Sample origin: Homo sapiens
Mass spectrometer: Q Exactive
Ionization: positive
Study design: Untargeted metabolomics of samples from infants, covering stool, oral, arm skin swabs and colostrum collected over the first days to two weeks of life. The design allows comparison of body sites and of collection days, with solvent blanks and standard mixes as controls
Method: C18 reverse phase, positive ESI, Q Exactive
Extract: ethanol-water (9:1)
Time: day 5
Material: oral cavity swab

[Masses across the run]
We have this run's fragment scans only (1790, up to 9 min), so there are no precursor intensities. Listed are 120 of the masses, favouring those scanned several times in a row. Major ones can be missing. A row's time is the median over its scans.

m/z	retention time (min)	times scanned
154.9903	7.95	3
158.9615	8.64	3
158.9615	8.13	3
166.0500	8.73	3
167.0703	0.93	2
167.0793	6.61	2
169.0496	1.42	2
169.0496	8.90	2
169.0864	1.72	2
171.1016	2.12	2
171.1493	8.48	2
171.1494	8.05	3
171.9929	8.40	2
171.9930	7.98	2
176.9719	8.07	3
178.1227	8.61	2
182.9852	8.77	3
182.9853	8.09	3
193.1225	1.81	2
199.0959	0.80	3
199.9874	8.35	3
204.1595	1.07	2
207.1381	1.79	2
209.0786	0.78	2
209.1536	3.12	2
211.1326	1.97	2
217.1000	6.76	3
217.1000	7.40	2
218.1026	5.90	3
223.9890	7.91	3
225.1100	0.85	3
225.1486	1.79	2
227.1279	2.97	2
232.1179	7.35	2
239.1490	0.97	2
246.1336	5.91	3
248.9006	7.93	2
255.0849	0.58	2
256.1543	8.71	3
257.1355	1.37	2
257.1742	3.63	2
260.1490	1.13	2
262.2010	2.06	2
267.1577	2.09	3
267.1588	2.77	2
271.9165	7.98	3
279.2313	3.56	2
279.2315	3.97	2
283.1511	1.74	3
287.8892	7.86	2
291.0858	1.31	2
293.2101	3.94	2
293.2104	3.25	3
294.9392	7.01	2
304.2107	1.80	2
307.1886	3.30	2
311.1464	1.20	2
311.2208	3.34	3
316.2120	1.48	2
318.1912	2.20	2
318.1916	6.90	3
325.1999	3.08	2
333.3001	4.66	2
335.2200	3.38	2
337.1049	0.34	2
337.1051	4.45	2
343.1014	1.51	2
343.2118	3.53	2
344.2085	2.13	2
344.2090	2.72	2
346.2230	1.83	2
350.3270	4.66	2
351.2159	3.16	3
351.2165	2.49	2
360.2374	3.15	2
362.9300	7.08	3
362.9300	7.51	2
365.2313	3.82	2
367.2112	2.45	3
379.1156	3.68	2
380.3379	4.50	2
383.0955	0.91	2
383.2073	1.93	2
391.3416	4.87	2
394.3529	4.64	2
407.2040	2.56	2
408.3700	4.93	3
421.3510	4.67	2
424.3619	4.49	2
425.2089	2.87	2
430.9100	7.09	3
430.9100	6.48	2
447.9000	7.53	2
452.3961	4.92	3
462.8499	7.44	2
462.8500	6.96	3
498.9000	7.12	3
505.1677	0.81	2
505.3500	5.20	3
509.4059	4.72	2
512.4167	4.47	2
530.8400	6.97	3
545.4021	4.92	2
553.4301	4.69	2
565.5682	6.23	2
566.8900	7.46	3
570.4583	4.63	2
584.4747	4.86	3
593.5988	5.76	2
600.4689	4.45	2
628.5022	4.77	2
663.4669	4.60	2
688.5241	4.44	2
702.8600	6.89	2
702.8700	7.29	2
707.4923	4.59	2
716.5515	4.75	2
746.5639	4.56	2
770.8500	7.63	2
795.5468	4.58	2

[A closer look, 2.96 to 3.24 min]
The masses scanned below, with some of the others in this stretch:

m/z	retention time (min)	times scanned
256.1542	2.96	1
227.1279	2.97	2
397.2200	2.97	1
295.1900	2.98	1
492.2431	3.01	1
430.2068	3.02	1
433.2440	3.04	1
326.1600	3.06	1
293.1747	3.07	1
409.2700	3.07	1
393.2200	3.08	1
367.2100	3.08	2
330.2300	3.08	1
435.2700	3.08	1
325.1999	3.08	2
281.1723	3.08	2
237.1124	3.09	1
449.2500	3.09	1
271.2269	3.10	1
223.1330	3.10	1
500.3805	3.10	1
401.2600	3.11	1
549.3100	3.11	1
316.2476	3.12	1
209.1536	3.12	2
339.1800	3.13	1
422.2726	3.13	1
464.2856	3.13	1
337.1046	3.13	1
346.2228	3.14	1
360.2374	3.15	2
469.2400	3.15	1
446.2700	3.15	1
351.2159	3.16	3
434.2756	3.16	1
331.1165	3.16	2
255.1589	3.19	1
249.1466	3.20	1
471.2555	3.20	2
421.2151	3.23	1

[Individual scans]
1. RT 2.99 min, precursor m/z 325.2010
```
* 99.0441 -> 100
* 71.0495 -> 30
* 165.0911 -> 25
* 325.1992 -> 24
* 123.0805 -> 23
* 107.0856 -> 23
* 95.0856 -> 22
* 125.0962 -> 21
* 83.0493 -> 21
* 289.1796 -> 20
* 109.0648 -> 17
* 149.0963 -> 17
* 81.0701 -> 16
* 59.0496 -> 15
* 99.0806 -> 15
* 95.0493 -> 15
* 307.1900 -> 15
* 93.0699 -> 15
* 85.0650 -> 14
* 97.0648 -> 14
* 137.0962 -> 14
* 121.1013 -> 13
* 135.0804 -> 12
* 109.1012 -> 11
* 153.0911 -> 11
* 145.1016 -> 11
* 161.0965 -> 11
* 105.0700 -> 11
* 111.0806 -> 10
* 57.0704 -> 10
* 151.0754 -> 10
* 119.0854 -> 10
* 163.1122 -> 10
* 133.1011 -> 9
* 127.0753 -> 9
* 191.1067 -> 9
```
The ion is C18H29O5+.
Peaks:
325.1992: precursor
307.1900: C18H27O4+ (loss of H2O)
289.1796: C18H25O3+ (loss of 2 H2O)
191.1067: C12H15O2+ (loss of C6H14O3)
165.0911: C10H13O2+ (loss of C8H16O3)
163.1122: C11H15O+ (loss of C7H14O4)
161.0965: C11H13O+ (loss of C7H16O4)
153.0911: C9H13O2+ (loss of C9H16O3)
151.0754: C9H11O2+ (loss of C9H18O3)
149.0963: C10H13O+ (loss of C8H16O4)
145.1016: C11H13+ (loss of C7H16O5)
137.0962: C9H13O+ (loss of C9H16O4)
135.0804: C9H11O+ (loss of C9H18O4)
133.1011: C10H13+ (loss of C8H16O5)
127.0753: C7H11O2+ (loss of C11H18O3)
125.0962: C8H13O+
121.1013: C9H13+
119.0854: C9H11+
111.0806: C7H11O+
109.1012: C8H13+
109.0648: C7H9O+
107.0856: C8H11+
105.0700: C8H9+
99.0806: C6H11O+
99.0441: C5H7O2+
97.0648: C6H9O+
95.0856: C7H11+
95.0493: C6H7O+
93.0699: C7H9+
85.0650: C5H9O+
83.0493: C5H7O+
81.0701: C6H9+
71.0495: C4H7O+
59.0496: C3H7O+
57.0704: C4H9+

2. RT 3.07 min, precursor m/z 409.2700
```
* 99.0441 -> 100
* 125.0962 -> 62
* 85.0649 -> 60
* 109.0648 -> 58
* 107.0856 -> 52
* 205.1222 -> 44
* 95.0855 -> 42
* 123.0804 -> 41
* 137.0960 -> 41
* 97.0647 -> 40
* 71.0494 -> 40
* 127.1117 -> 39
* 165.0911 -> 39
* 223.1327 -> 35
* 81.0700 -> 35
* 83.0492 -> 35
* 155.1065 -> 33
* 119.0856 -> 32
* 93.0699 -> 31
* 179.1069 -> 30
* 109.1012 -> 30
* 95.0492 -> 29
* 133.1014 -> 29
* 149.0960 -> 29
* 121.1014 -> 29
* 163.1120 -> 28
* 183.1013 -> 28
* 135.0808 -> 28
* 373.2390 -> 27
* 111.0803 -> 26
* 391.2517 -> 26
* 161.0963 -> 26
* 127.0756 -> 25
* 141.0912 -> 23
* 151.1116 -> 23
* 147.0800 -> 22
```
Ion formula probably C22H37N2O5+. This ion alone may not settle the call.
Peaks:
223.1327: C13H19O3+ (loss of C9H18N2O2)
205.1222: C13H17O2+
183.1013: C10H15O3+
179.1069: C11H15O2+
165.0911: C10H13O2+
163.1120: C11H15O+
161.0963: C11H13O+
155.1065: C9H15O2+
151.1116: C10H15O+
149.0960: C10H13O+
147.0800: C10H11O+
141.0912: C8H13O2+
137.0960: C9H13O+
135.0808: C9H11O+
133.1014: C10H13+
127.1117: C8H15O+
127.0756: C7H11O2+
125.0962: C8H13O+
121.1014: C9H13+
119.0856: C9H11+
111.0803: C7H11O+
109.1012: C8H13+
109.0648: C7H9O+
107.0856: C8H11+
99.0441: C5H7O2+
97.0647: C6H9O+
95.0855: C7H11+
95.0492: C6H7O+
93.0699: C7H9+
85.0649: C5H9O+
83.0492: C5H7O+
81.0700: C6H9+
71.0494: C4H7O+

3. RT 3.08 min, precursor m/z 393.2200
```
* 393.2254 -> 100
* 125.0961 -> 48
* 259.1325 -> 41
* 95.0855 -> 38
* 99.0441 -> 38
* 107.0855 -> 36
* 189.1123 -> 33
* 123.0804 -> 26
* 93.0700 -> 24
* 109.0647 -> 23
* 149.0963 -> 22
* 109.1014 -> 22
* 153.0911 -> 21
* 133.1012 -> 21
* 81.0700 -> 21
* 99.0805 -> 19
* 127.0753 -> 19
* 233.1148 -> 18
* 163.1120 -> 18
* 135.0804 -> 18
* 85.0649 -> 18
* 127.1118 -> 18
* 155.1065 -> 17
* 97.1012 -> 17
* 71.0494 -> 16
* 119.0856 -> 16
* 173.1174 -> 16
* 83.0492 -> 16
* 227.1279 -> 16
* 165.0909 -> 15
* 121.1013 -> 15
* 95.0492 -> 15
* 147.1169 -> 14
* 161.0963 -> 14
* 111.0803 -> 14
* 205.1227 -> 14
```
Small ions: 163.1120 C11H15O+, 149.0963 C10H13O+, 147.1169 C11H15+, 133.1012 C10H13+, 121.1013 C9H13+, 119.0856 C9H11+, 109.1014 C8H13+, 107.0855 C8H11+, 97.1012 C7H13+, 95.0855 C7H11+, 93.0700 C7H9+, 85.0649 C5H9O+, 81.0700 C6H9+, 71.0494 C4H7O+. Formula: undetermined. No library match.

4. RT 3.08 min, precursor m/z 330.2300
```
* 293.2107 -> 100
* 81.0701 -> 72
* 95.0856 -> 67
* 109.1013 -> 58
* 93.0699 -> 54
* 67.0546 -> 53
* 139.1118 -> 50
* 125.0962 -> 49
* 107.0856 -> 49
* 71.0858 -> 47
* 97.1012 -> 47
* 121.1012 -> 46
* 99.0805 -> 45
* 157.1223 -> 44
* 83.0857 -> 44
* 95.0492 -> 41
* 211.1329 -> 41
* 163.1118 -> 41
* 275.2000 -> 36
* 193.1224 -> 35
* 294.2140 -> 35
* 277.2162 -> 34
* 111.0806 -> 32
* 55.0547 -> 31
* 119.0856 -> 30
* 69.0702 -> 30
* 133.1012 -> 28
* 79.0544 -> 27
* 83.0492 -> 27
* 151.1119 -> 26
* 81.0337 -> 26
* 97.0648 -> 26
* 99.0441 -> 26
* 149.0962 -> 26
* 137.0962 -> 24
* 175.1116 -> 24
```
Small ions: 151.1119 C10H15O+, 121.1012 C9H13+, 119.0856 C9H11+, 109.1013 C8H13+, 107.0856 C8H11+, 97.1012 C7H13+, 95.0856 C7H11+, 93.0699 C7H9+, 83.0857 C6H11+, 81.0701 C6H9+, 81.0337 C5H5O+, 79.0544 C6H7+, 71.0858 C5H11+, 69.0702 C5H9+, 67.0546 C5H7+, 55.0547 C4H7+. Candidate ion formulas, none certain: C16H33N3O2P+ 0.21. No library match.

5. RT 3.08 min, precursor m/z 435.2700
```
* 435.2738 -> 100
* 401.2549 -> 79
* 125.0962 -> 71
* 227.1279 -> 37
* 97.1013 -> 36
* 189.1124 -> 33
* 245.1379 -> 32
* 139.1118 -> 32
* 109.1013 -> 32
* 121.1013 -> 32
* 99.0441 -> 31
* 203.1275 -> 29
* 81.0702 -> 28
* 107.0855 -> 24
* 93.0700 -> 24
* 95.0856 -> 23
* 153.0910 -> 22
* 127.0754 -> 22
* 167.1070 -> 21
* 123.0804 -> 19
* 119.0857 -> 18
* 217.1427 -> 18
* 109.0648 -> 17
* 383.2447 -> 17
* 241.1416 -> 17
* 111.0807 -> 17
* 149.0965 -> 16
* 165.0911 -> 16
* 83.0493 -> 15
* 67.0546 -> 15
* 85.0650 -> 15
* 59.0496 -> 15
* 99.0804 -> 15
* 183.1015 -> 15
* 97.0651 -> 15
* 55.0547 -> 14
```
Small ions: 149.0965 C10H13O+, 121.1013 C9H13+, 119.0857 C9H11+, 111.0807 C7H11O+, 109.1013 C8H13+, 107.0855 C8H11+, 97.1013 C7H13+, 97.0651 C6H9O+, 95.0856 C7H11+, 93.0700 C7H9+, 85.0650 C5H9O+, 83.0493 C5H7O+, 81.0702 C6H9+, 67.0546 C5H7+, 59.0496 C3H7O+, 55.0547 C4H7+. Formula: undetermined. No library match.

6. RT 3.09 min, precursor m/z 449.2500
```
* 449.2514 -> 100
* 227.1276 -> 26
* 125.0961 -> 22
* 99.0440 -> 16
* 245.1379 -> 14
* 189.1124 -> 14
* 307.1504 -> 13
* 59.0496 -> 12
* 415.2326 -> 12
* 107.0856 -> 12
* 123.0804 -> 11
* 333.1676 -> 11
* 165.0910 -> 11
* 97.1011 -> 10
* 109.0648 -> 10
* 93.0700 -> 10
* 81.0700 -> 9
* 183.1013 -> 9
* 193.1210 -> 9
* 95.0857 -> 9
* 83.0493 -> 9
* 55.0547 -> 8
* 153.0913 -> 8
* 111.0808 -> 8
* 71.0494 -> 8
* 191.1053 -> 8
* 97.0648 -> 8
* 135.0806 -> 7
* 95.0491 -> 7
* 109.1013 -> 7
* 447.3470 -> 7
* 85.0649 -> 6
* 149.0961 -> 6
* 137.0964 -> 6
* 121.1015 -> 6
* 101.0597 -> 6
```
Likely formula C23H38O7 ([M+Na]+, ion C23H38NaO7+). This scan alone may not settle the call.
Peaks:
449.2514: precursor
333.1676: C17H26NaO5+ (loss of C6H12O2)
307.1504: C15H24NaO5+ (loss of C8H14O2)
245.1379: C12H21O5+
227.1276: C12H19O4+
193.1210: C10H18NaO2+
191.1053: C10H16NaO2+
189.1124: C9H17O4+
183.1013: C10H15O3+
165.0910: C10H13O2+
153.0913: C9H13O2+
149.0961: C10H13O+
137.0964: C9H13O+
135.0806: C9H11O+
125.0961: C8H13O+
121.1015: C9H13+
111.0808: C7H11O+
109.1013: C8H13+
109.0648: C7H9O+
107.0856: C8H11+
101.0597: C5H9O2+
99.0440: C5H7O2+
97.1011: C7H13+
97.0648: C6H9O+
95.0857: C7H11+
95.0491: C6H7O+
93.0700: C7H9+
85.0649: C5H9O+
83.0493: C5H7O+
81.0700: C6H9+
71.0494: C4H7O+
59.0496: C3H7O+
55.0547: C4H7+

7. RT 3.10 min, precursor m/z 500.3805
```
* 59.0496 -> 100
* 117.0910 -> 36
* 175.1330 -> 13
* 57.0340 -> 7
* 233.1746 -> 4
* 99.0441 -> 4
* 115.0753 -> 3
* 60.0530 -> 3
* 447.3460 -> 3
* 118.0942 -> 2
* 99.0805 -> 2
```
[M+NH4]+ of C24H50O9, probably PPG (8), CC(O)COC(C)COC(C)COC(C)COC(C)COC(C)COC(C)COC(C)CO.
Candidates for C24H50O9 [M+NH4]+, with the chance of each:
PPG (8), CC(O)COC(C)COC(C)COC(C)COC(C)COC(C)COC(C)COC(C)CO 71%
CC(O)COC(C)COC(C)COC(C)COCC(C)OCC(C)OCC(C)OCC(C)O 6%
not listed 23%
Peaks:
233.1746: C12H25O4+
175.1330: C9H19O3+
117.0910: C6H13O2+
59.0496: C3H7O+
57.0340: C3H5O+

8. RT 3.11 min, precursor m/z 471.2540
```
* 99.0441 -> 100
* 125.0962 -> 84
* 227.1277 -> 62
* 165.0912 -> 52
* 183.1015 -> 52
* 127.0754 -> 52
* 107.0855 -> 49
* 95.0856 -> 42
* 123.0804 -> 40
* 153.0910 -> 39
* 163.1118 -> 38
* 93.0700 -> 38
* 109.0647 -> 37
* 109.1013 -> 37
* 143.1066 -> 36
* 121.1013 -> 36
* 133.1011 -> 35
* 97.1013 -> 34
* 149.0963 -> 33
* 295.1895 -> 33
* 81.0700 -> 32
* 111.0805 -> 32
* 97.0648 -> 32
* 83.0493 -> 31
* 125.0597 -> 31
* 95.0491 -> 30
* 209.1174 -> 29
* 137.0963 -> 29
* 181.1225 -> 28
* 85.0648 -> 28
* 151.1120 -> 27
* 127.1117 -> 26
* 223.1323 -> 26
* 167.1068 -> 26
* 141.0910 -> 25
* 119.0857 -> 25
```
Small ions: 151.1120 C10H15O+, 137.0963 C9H13O+, 133.1011 C10H13+, 121.1013 C9H13+, 119.0857 C9H11+, 109.1013 C8H13+, 107.0855 C8H11+, 97.1013 C7H13+, 95.0856 C7H11+, 93.0700 C7H9+, 83.0493 C5H7O+, 81.0700 C6H9+. Candidate ion formulas, none certain: C31H35O4+ 0.33. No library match.

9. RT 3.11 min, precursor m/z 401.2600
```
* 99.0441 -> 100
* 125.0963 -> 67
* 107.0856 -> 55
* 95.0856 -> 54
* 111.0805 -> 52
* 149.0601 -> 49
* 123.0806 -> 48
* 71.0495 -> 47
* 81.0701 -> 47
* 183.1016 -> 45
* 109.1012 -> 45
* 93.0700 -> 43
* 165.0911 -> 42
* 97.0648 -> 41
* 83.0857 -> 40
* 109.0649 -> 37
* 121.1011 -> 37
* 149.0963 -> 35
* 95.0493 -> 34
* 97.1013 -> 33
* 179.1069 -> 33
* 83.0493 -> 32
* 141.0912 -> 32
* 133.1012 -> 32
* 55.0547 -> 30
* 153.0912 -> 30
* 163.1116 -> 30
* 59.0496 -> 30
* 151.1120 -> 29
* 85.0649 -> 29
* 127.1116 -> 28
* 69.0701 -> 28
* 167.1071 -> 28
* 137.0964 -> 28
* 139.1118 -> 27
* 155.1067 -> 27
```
Small ions: 151.1120 C10H15O+, 149.0963 C10H13O+, 141.0912 C8H13O2+, 137.0964 C9H13O+, 133.1012 C10H13+, 125.0963 C8H13O+, 121.1011 C9H13+, 109.1012 C8H13+, 109.0649 C7H9O+, 107.0856 C8H11+, 97.1013 C7H13+, 95.0856 C7H11+, 95.0493 C6H7O+, 93.0700 C7H9+, 83.0857 C6H11+, 83.0493 C5H7O+, 81.0701 C6H9+, 71.0495 C4H7O+, 69.0701 C5H9+, 59.0496 C3H7O+, 55.0547 C4H7+. Formula: undetermined. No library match.

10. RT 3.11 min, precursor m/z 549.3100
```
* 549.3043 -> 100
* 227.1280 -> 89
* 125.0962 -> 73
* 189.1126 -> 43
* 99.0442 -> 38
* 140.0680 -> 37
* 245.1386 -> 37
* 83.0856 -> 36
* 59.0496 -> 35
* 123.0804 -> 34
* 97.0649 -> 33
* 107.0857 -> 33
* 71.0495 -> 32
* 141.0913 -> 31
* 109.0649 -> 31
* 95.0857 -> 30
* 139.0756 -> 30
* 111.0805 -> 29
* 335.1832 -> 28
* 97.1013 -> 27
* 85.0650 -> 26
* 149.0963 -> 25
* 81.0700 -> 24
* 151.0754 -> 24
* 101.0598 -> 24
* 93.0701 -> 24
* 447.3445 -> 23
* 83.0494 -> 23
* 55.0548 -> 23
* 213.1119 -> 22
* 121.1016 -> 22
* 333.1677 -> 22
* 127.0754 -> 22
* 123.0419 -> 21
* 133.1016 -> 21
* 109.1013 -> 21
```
Small ions: 149.0963 C10H13O+, 141.0913 C8H13O2+, 133.1016 C10H13+, 121.1016 C9H13+, 109.1013 C8H13+, 109.0649 C7H9O+, 107.0857 C8H11+, 97.1013 C7H13+, 97.0649 C6H9O+, 95.0857 C7H11+, 93.0701 C7H9+, 85.0650 C5H9O+, 83.0856 C6H11+, 83.0494 C5H7O+, 81.0700 C6H9+, 71.0495 C4H7O+, 59.0496 C3H7O+, 55.0548 C4H7+. Formula: undetermined. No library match.

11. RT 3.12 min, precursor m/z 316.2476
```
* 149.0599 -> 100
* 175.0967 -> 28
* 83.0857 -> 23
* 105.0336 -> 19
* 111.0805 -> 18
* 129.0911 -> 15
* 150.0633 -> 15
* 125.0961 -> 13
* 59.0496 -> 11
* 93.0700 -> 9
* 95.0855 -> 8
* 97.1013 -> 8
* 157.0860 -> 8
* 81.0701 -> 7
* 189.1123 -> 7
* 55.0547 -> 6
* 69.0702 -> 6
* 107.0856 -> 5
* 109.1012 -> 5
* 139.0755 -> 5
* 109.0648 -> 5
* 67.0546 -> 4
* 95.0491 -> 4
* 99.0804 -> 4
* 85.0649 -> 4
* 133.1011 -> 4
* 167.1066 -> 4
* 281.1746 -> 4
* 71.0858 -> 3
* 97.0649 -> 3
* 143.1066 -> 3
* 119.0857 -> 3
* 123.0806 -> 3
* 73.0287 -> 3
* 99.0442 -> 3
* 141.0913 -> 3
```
The ion is C17H34NO4+. This scan alone may not settle the call.
Peaks:
189.1123: C9H17O4+ (loss of C8H17N)
175.0967: C8H15O4+ (loss of C9H19N)
157.0860: C8H13O3+ (loss of C9H21NO)
149.0599: C9H9O2+
139.0755: C8H11O2+
129.0911: C7H13O2+ (loss of C10H21NO2)
125.0961: C8H13O+ (loss of C9H21NO3)
111.0805: C7H11O+
109.1012: C8H13+
109.0648: C7H9O+
107.0856: C8H11+
105.0336: C7H5O+
99.0804: C6H11O+
97.1013: C7H13+
95.0855: C7H11+
95.0491: C6H7O+
93.0700: C7H9+
83.0857: C6H11+
81.0701: C6H9+
69.0702: C5H9+
67.0546: C5H7+
59.0496: C3H7O+
55.0547: C4H7+

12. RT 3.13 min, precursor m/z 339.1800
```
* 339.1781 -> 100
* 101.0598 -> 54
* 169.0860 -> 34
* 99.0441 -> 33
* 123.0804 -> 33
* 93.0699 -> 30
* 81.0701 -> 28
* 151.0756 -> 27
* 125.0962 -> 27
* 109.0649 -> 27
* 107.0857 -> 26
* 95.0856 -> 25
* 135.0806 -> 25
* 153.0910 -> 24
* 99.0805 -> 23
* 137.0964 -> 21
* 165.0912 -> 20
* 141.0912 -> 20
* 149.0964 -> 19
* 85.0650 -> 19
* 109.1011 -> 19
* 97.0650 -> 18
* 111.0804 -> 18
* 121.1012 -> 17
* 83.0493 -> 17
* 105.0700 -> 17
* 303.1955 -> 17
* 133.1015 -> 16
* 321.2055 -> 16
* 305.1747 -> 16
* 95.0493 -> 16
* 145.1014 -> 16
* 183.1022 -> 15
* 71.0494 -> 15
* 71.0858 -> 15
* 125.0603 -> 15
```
Ion formula probably C16H28NaO6+. This ion alone may not settle the call.
Peaks:
339.1781: precursor
183.1022: C10H15O3+ (loss of C6H13NaO3)
169.0860: C9H13O3+ (loss of C7H15NaO3)
165.0912: C10H13O2+
153.0910: C9H13O2+ (loss of C7H15NaO4)
151.0756: C9H11O2+
149.0964: C10H13O+
145.1014: C11H13+
141.0912: C8H13O2+ (loss of C8H15NaO4)
137.0964: C9H13O+
135.0806: C9H11O+
133.1015: C10H13+
125.0962: C8H13O+
125.0603: C7H9O2+
121.1012: C9H13+
111.0804: C7H11O+
109.1011: C8H13+
109.0649: C7H9O+
107.0857: C8H11+
105.0700: C8H9+
101.0598: C5H9O2+
99.0805: C6H11O+
99.0441: C5H7O2+
97.0650: C6H9O+
95.0856: C7H11+
95.0493: C6H7O+
93.0699: C7H9+
85.0650: C5H9O+
83.0493: C5H7O+
81.0701: C6H9+
71.0858: C5H11+
71.0494: C4H7O+

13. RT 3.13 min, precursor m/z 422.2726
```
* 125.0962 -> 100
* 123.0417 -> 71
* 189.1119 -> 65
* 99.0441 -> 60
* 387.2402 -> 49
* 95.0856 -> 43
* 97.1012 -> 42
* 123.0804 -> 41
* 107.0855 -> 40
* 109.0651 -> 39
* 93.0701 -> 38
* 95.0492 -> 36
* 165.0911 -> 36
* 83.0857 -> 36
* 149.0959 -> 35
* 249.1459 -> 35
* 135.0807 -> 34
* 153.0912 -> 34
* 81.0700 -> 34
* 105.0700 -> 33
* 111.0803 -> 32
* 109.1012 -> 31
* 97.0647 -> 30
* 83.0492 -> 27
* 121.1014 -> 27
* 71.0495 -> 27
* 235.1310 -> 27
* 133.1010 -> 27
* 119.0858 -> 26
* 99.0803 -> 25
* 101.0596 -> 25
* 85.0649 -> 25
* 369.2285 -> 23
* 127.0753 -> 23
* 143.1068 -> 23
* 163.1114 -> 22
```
Likely formula C20H36O8 ([M+NH4]+, ion C20H40NO8+).
Candidates for C20H36O8 [M+NH4]+, with the chance of each:
CC1CC(O)(CO)C(=O)C(C)C(O)C(C)C(C)OC(=O)C(C)C(O)C(C)C1O 10%
not listed 90%
Peaks:
387.2402: C20H35O7+ (loss of H2O + NH3)
369.2285: C20H33O6+ (loss of 2 H2O + NH3)
189.1119: C9H17O4+
165.0911: C10H13O2+
163.1114: C11H15O+
153.0912: C9H13O2+
149.0959: C10H13O+
143.1068: C8H15O2+
135.0807: C9H11O+
133.1010: C10H13+
127.0753: C7H11O2+
125.0962: C8H13O+
121.1014: C9H13+
119.0858: C9H11+
111.0803: C7H11O+
109.1012: C8H13+
109.0651: C7H9O+
107.0855: C8H11+
105.0700: C8H9+
101.0596: C5H9O2+
99.0803: C6H11O+
99.0441: C5H7O2+
97.1012: C7H13+
97.0647: C6H9O+
95.0856: C7H11+
95.0492: C6H7O+
93.0701: C7H9+
85.0649: C5H9O+
83.0857: C6H11+
83.0492: C5H7O+
81.0700: C6H9+
71.0495: C4H7O+

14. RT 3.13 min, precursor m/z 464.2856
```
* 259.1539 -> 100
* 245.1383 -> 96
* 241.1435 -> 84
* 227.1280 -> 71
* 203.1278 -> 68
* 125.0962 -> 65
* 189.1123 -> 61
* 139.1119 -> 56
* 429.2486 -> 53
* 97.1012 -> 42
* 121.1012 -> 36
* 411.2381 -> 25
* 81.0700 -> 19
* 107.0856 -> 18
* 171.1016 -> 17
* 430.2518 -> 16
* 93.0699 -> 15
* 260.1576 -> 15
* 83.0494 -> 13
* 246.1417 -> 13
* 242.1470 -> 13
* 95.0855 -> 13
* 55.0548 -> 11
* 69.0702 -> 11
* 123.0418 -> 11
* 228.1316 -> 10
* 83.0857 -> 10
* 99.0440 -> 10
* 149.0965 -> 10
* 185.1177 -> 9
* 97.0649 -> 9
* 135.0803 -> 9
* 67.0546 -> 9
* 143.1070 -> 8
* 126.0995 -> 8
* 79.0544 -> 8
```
Ion formula probably C22H42NO9+.
Peaks:
429.2486: C22H37O8+ (loss of H2O + NH3)
411.2381: C22H35O7+ (loss of 2 H2O + NH3)
259.1539: C13H23O5+
245.1383: C12H21O5+
241.1435: C13H21O4+
227.1280: C12H19O4+
203.1278: C10H19O4+
189.1123: C9H17O4+
185.1177: C10H17O3+
171.1016: C9H15O3+
149.0965: C10H13O+
143.1070: C8H15O2+
139.1119: C9H15O+
135.0803: C9H11O+
125.0962: C8H13O+
121.1012: C9H13+
107.0856: C8H11+
99.0440: C5H7O2+
97.1012: C7H13+
97.0649: C6H9O+
95.0855: C7H11+
93.0699: C7H9+
83.0857: C6H11+
83.0494: C5H7O+
81.0700: C6H9+
79.0544: C6H7+
69.0702: C5H9+
67.0546: C5H7+
55.0548: C4H7+

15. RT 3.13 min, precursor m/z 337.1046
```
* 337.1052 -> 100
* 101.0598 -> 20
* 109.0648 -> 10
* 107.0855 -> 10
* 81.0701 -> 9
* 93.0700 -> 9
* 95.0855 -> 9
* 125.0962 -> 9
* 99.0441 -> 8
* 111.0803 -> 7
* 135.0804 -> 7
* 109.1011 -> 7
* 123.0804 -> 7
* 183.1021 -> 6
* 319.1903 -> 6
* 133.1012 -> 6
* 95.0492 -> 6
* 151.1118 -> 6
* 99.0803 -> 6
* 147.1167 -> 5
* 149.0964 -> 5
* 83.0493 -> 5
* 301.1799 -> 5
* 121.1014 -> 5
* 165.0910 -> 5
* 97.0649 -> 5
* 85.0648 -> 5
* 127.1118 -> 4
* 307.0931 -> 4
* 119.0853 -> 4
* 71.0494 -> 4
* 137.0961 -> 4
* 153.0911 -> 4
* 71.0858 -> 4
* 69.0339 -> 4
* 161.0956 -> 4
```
Ion formula probably C15H22KO6+. This scan alone may not settle the call.
Peaks:
337.1052: precursor
307.0931: C14H20KO5+ (loss of CH2O)
183.1021: C10H15O3+ (loss of C5H7KO3)
165.0910: C10H13O2+ (loss of C5H9KO4)
161.0956: C11H13O+ (loss of C4H9KO5)
153.0911: C9H13O2+ (loss of C6H9KO4)
151.1118: C10H15O+ (loss of C5H7KO5)
149.0964: C10H13O+ (loss of C5H9KO5)
147.1167: C11H15+ (loss of C4H7KO6)
137.0961: C9H13O+
135.0804: C9H11O+
133.1012: C10H13+
127.1118: C8H15O+
125.0962: C8H13O+
121.1014: C9H13+
119.0853: C9H11+
111.0803: C7H11O+
109.1011: C8H13+
109.0648: C7H9O+
107.0855: C8H11+
101.0598: C5H9O2+
99.0803: C6H11O+
99.0441: C5H7O2+
97.0649: C6H9O+
95.0855: C7H11+
95.0492: C6H7O+
93.0700: C7H9+
85.0648: C5H9O+
83.0493: C5H7O+
81.0701: C6H9+
71.0858: C5H11+
71.0494: C4H7O+
69.0339: C4H5O+

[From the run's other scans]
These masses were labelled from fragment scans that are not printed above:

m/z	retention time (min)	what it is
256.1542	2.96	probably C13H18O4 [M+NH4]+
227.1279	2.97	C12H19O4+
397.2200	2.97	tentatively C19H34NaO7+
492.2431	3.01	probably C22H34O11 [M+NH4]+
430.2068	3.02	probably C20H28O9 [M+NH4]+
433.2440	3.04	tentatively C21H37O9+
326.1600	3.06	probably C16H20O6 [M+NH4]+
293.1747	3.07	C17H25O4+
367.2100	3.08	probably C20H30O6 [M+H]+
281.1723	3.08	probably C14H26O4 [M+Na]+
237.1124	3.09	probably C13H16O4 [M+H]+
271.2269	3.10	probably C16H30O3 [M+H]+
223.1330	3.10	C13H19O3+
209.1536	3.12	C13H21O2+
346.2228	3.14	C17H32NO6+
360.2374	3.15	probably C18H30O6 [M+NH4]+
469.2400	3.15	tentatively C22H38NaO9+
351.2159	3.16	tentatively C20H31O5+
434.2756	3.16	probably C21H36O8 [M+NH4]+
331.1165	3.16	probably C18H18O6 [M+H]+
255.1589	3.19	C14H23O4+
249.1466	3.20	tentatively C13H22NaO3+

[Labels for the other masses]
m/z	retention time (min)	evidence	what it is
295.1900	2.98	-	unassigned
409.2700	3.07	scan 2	tentatively C22H37N2O5+
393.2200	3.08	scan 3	unassigned
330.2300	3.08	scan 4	unassigned
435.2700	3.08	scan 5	unassigned
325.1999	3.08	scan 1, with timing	probably [M+H-H2O]+ of the molecule that gives 360.2374 (C18H30O6)
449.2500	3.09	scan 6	probably C23H38O7 [M+Na]+
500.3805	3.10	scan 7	likely PPG (8), C24H50O9 [M+NH4]+, usually a lab contaminant
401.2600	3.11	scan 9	unassigned
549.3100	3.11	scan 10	unassigned
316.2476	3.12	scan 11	probably C17H34NO4+
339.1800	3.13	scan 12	tentatively C16H28NaO6+
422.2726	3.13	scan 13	probably C20H36O8 [M+NH4]+
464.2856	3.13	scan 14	tentatively C22H42NO9+
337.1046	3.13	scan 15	tentatively C15H22KO6+
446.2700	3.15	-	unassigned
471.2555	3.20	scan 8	unassigned
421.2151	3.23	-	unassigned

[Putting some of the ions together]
- At 3.15 min, 2 masses probably come from one molecule, C18H30O6: 360.2374 [M+NH4]+ and 325.1999 [M+H-H2O]+.